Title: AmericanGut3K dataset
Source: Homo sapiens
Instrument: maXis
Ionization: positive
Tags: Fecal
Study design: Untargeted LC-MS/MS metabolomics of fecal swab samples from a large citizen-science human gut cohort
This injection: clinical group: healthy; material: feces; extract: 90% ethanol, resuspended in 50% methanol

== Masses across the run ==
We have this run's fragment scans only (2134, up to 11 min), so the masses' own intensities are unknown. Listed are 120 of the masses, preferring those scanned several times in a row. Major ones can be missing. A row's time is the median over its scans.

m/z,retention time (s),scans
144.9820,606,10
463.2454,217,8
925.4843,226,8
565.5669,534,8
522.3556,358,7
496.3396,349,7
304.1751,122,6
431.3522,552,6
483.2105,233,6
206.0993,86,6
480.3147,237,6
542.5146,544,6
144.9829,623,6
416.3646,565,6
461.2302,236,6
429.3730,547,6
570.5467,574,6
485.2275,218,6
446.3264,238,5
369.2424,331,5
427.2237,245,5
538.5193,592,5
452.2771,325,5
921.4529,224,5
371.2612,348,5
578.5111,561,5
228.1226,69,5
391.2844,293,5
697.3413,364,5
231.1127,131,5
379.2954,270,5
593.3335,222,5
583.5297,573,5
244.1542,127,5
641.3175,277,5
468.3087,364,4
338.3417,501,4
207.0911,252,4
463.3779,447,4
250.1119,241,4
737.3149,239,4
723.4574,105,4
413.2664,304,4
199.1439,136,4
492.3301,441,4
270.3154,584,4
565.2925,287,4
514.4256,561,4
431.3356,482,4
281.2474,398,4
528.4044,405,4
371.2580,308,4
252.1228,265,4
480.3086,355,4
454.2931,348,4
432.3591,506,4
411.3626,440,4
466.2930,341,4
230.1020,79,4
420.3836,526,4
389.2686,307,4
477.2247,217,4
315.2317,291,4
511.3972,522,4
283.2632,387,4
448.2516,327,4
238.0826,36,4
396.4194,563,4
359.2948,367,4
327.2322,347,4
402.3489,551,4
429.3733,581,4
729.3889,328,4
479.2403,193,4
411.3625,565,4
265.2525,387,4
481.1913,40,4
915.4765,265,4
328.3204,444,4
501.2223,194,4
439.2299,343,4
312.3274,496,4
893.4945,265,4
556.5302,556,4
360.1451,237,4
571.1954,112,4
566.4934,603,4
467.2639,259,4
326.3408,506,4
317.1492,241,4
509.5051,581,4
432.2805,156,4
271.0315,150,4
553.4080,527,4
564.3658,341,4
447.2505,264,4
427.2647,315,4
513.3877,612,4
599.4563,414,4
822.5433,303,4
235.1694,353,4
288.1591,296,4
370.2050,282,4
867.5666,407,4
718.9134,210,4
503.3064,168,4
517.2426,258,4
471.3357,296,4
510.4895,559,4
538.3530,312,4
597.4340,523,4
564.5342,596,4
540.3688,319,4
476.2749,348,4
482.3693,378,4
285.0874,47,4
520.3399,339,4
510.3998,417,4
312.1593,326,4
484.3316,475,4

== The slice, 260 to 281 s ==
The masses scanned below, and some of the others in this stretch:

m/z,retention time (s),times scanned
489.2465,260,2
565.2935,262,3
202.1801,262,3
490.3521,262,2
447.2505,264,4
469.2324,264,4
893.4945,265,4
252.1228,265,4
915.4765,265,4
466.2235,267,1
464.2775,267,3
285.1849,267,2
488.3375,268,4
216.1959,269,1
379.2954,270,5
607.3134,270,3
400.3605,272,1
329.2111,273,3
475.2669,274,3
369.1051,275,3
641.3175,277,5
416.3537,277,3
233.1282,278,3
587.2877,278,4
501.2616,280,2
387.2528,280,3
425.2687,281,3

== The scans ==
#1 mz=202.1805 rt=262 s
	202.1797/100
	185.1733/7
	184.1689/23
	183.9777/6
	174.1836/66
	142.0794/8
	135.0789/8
The ion is C11H24NO2+. A better scan would help confirm this.

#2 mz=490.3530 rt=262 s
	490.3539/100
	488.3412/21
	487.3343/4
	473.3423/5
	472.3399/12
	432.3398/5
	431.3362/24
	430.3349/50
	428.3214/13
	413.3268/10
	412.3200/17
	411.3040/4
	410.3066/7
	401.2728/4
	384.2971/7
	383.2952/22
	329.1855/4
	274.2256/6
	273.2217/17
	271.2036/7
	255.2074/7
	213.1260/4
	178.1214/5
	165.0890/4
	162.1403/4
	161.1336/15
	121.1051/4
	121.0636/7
Tentative composition C29H48NO5+. A better scan would help confirm this.

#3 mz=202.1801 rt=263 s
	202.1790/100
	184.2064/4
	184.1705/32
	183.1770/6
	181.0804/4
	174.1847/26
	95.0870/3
The ion is C11H24NO2+. A better scan would help confirm this.

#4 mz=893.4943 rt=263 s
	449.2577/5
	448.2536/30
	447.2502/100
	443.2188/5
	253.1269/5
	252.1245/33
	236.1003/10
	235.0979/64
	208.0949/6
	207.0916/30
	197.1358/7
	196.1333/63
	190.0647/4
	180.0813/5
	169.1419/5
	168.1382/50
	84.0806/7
[2M+H]+ of C25H30N6O2; best candidate, uncertain: CCCCC(=O)NC1(C(=O)NCc2ccc(-c3ccccc3-c3nn[nH]n3)cc2)CCCC1. This ion alone may not settle the call.
Peaks:
- 84.0806 C5H10N+
- 168.1382 C10H18NO+
- 180.0813 C13H10N+
- 190.0647 C14H8N+
- 196.1333 C11H18NO2+
- 207.0916 C14H11N2+
- 235.0979 C14H11N4+
- 252.1245 C14H14N5+

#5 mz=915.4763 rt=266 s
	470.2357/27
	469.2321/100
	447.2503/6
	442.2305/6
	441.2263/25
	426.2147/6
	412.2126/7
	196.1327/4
Comes out with scan 4, and the two masses fit one molecule, C25H30N6O2, as [2M+H]+ there and [2M+Na]+ here. [2M+Na]+ of C25H30N6O2; best candidate, uncertain: CCCCC(=O)NC1(C(=O)NCc2ccc(-c3ccccc3-c3nn[nH]n3)cc2)CCCC1. This ion alone may not settle the call.
Peaks:
- 196.1327 C11H18NO2+
- 412.2126 C25H26N5O+

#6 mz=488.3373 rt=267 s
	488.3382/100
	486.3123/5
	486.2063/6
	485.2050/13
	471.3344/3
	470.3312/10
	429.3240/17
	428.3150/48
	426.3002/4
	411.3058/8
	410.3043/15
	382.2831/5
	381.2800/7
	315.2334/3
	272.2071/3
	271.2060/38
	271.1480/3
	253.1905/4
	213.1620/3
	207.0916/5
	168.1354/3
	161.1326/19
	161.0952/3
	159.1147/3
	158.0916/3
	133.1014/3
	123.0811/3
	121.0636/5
Ion C29H46NO5+, likely [M+H]+ of C29H45NO5; structure open. Likely class: Steroids and steroid derivatives.
Peaks:
- 121.0636 C8H9O+
- 123.0811 C8H11O+
- 133.1014 C10H13+
- 161.0952 C11H13O+
- 161.1326 C12H17+
- 271.2060 C19H27O+
- 410.3043 C27H40NO2+ loss of C2H6O3
- 426.3002 C27H40NO3+ loss of C2H6O2
- 428.3150 C27H42NO3+ loss of C2H4O2
- 429.3240 C27H43NO3+•
- 488.3382 C29H46NO5+ precursor

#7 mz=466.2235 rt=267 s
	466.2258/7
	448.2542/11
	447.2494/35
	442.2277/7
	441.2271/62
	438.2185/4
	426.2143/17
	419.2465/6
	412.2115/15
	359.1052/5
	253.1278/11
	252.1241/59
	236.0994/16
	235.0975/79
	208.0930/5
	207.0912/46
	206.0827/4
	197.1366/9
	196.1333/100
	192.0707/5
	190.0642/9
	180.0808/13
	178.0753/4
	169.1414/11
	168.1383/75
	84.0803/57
Tentative composition C28H28N5O2+.
Peaks:
- 84.0803 C5H10N+
- 168.1383 C10H18NO+
- 180.0808 C13H10N+
- 190.0642 C14H8N+
- 196.1333 C11H18NO2+
- 207.0912 C14H11N2+
- 235.0975 C14H11N4+
- 252.1241 C14H14N5+
- 412.2115 C25H26N5O+ loss of C3H2O
- 466.2258 C28H28N5O2+ precursor

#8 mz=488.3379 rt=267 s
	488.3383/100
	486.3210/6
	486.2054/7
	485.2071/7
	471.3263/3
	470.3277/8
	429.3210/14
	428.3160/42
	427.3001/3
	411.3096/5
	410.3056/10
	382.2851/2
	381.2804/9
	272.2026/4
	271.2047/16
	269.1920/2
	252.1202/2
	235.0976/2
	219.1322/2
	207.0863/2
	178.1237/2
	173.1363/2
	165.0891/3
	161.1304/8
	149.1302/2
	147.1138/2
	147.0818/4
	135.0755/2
Ion C29H46NO5+, likely [M+H]+ of C29H45NO5; structure open.
Peaks:
- 271.2047 C19H27O+
- 410.3056 C27H40NO2+ loss of C2H6O3
- 428.3160 C27H42NO3+ loss of C2H4O2
- 470.3277 C29H44NO4+ loss of H2O
- 488.3383 C29H46NO5+ precursor

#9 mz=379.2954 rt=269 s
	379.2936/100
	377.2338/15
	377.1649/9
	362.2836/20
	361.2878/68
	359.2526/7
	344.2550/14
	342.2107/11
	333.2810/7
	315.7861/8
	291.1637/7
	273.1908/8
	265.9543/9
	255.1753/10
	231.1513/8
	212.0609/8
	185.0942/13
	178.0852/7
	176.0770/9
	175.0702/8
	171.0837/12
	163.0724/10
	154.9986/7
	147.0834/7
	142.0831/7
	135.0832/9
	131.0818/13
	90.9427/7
Tentative composition C22H39N2O3+. A better scan would help confirm this.

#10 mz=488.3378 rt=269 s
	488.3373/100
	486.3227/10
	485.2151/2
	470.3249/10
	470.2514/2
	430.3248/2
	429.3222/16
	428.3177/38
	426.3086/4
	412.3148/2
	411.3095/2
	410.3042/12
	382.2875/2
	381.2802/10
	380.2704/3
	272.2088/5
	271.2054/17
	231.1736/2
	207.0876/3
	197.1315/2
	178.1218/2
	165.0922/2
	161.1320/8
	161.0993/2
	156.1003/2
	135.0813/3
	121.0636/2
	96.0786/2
Ion C29H46NO5+, likely [M+H]+ of C29H45NO5; structure open.

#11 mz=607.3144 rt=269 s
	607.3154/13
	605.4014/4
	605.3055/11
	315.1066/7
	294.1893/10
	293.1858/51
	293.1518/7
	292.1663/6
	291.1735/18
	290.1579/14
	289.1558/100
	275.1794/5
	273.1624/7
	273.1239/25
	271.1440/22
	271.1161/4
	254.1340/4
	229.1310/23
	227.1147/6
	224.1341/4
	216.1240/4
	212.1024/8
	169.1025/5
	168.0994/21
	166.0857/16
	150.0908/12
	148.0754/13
Tentative composition C33H43N4O7+.
Peaks:
- 148.0754 C9H10NO+
- 150.0908 C9H12NO+
- 166.0857 C9H12NO2+
- 168.0994 C7H12N4O+•
- 212.1024 C9H14N3O3+
- 254.1340 C8H20N3O6+
- 271.1161 C13H19O6+
- 271.1440 C16H19N2O2+
- 273.1239 C15H17N2O3+
- 273.1624 C21H21+
- 275.1794 C21H23+
- 289.1558 C19H19N3+•
- 291.1735 C21H23O+
- 293.1858 C16H25N2O3+
- 315.1066 C15H15N4O4+
- 607.3154 C33H43N4O7+ precursor

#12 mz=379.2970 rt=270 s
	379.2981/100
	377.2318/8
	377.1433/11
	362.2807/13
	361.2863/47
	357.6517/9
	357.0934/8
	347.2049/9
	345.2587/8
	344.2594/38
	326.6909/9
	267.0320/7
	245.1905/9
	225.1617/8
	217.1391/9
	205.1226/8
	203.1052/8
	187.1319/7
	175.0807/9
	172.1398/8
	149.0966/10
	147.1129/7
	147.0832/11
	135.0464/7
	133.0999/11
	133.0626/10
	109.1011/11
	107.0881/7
Neutral losses: H2O to 361.2863, H2O + NH3 to 344.2594. Low-mass fragments fit 109.1011 C8H13+.

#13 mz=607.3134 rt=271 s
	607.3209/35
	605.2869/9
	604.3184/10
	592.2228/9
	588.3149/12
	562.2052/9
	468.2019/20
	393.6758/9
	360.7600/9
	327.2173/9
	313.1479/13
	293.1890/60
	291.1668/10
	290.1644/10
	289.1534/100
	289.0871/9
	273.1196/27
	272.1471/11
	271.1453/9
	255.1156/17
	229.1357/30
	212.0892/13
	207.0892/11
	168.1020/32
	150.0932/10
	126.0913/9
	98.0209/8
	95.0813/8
Tentative composition C33H43N4O7+.
Peaks:
- 126.0913 C7H12NO+
- 168.1020 C9H14NO2+
- 207.0892 C11H13NO3+•
- 255.1156 C20H15+
- 272.1471 C11H20N4O4+•
- 273.1196 C10H17N4O5+
- 289.1534 C16H21N2O3+
- 290.1644 C19H20N3+
- 293.1890 C21H25O+
- 468.2019 C26H30NO7+ loss of C7H13N3

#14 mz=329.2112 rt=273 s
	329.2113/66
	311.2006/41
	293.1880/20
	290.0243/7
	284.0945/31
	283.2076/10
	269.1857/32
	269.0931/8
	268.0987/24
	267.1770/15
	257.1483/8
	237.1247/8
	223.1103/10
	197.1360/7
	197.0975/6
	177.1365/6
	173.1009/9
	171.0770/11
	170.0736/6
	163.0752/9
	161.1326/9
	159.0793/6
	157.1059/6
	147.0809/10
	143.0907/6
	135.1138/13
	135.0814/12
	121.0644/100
The ion is C21H29O3+. Likely class: Steroids and steroid derivatives.
Candidates, with the chance of each:
- 21-Deoxycortisol, CC(=O)C1(O)CCC2C3CCC4=CC(=O)CCC4(C)C3C(O)CC21C as [M+H-H2O]+, p=0.20
- CC(=O)OC1CCC2C3CCC4=CC(=O)C=CC4(C)C3CCC12C as [M+H]+, p=0.09
- CC12C=CC(=O)C=C1CCC1C2CCC2(C)C1CCC21OCCO1 as [M+H]+, p=0.09
- not listed, p=0.62
Peaks:
- 121.0644 C8H9O+
- 147.0809 C10H11O+ loss of C11H18O2
- 159.0793 C11H11O+ loss of C10H18O2
- 161.1326 C12H17+ loss of C9H12O3
- 163.0752 C10H11O2+ loss of C11H18O
- 293.1880 C21H25O+ loss of 2 H2O
- 311.2006 C21H27O2+ loss of H2O
- 329.2113 C21H29O3+ precursor

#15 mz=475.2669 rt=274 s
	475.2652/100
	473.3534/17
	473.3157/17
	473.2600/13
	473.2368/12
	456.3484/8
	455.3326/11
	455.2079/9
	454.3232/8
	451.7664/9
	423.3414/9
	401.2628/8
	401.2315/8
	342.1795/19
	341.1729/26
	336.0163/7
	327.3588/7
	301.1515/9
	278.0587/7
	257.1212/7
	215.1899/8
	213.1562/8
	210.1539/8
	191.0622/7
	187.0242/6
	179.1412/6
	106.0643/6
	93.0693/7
Low-mass fragments fit 106.0643 C7H8N+, 93.0693 C7H9+.

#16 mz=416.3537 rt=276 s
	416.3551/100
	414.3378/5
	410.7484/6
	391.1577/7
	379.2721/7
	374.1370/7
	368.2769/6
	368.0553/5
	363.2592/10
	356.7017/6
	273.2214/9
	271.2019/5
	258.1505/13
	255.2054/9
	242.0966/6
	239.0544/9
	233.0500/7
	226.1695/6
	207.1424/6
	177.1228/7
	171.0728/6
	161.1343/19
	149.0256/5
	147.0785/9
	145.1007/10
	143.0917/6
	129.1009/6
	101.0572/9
Low-mass fragments fit 145.1007 C11H13+, 143.0917 C5H11N4O+.

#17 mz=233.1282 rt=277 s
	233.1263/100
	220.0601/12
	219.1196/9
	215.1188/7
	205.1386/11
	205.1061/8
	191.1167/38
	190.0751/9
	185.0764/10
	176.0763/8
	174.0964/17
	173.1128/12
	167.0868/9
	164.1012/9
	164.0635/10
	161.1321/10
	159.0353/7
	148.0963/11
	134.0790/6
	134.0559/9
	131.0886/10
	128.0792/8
Neutral losses: C2H2O to 191.1167. Low-mass fragments fit 161.1321 C12H17+.

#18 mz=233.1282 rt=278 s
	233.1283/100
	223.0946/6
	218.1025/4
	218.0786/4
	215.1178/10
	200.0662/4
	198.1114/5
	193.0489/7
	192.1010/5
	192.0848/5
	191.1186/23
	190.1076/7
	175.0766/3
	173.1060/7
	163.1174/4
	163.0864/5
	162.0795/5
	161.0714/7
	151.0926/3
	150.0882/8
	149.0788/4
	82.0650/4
Tentative composition C13H17N2O2+.

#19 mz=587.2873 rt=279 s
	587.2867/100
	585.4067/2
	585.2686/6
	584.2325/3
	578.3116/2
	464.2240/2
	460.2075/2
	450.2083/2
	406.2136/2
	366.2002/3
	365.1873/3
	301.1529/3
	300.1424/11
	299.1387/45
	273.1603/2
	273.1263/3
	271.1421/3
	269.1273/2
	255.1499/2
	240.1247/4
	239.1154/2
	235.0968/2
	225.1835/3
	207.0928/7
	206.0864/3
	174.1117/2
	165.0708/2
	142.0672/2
Tentative composition C33H39N4O6+. Likely class: Tetrapyrroles and derivatives.
Candidates for C33H38N4O6 [M+H]+, with the chance of each:
- CC=C1C(=Cc2[nH]c(C=c3[nH]c(=CC4=NC(=O)C(CC)=C4C)c(C)c3CCC(=O)O)c(CCC(=O)O)c2C)N=C(O)C1C, p=0.07
- C=CC1=C(C)C(=Cc2[nH]c(Cc3[nH]c(C=C4NC(=O)C(C=C)=C4C)c(C)c3CCC(O)O)c(CCC(=O)O)c2C)NC1=O, p=0.04
- not listed, p=0.89
Peaks:
- 174.1117 C8H16NO3+
- 225.1835 C14H25O2+
- 269.1273 C16H17N2O2+
- 273.1263 C20H17O+
- 273.1603 C16H21N2O2+
- 299.1387 C17H19N2O3+
- 301.1529 C17H21N2O3+
- 366.2002 C18H28N3O5+
- 587.2867 C33H39N4O6+ precursor

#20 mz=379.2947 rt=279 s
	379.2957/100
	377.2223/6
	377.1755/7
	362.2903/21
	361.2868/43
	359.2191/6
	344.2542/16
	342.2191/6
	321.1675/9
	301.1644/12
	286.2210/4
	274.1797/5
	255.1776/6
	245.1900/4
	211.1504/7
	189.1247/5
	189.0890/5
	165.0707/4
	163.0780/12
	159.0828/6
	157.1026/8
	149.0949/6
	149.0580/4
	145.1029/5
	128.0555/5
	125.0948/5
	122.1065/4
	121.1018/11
Tentative composition C22H39N2O3+. A better scan would help confirm this.

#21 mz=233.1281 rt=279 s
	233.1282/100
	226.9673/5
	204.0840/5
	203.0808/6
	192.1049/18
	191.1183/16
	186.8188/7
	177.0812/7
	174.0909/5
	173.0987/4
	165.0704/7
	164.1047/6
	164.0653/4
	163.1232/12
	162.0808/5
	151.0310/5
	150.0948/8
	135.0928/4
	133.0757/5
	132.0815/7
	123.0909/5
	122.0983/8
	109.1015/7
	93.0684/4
Tentative composition C13H17N2O2+.

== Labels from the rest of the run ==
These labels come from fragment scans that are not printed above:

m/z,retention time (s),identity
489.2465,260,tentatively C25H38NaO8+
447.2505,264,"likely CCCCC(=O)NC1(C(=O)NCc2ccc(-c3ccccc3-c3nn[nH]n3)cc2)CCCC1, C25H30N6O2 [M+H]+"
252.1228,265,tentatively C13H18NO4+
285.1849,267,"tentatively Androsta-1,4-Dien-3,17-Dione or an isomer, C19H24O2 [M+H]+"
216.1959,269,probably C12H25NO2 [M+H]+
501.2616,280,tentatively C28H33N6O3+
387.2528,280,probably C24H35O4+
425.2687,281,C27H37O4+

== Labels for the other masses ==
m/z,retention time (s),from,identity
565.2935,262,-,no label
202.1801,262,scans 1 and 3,probably C11H24NO2+
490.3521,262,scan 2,tentatively C29H48NO5+
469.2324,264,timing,probably [M+Na]+ of the molecule that gives 447.2505 (C25H30N6O2)
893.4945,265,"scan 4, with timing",probably [2M+H]+ of the molecule that gives 447.2505 (C25H30N6O2)
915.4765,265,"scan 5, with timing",probably [2M+Na]+ of the molecule that gives 447.2505 (C25H30N6O2)
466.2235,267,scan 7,tentatively C28H28N5O2+
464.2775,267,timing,probably [M+NH4]+ of the molecule that gives 447.2505 (C25H30N6O2)
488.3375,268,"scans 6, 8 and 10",probably C29H45NO5 [M+H]+
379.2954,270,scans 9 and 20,tentatively C22H39N2O3+
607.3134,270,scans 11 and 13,tentatively C33H43N4O7+
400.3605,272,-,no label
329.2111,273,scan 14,C21H29O3+
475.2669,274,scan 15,no label
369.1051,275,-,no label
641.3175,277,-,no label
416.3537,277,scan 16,no label
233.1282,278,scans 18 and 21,tentatively C13H17N2O2+
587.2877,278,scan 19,tentatively C33H39N4O6+

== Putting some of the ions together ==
- At 264 s, 5 masses probably come from one molecule, likely CCCCC(=O)NC1(C(=O)NCc2ccc(-c3ccccc3-c3nn[nH]n3)cc2)CCCC1 (C25H30N6O2): 447.2505 [M+H]+, 469.2324 [M+Na]+, 464.2775 [M+NH4]+, 893.4945 [2M+H]+ and 915.4765 [2M+Na]+.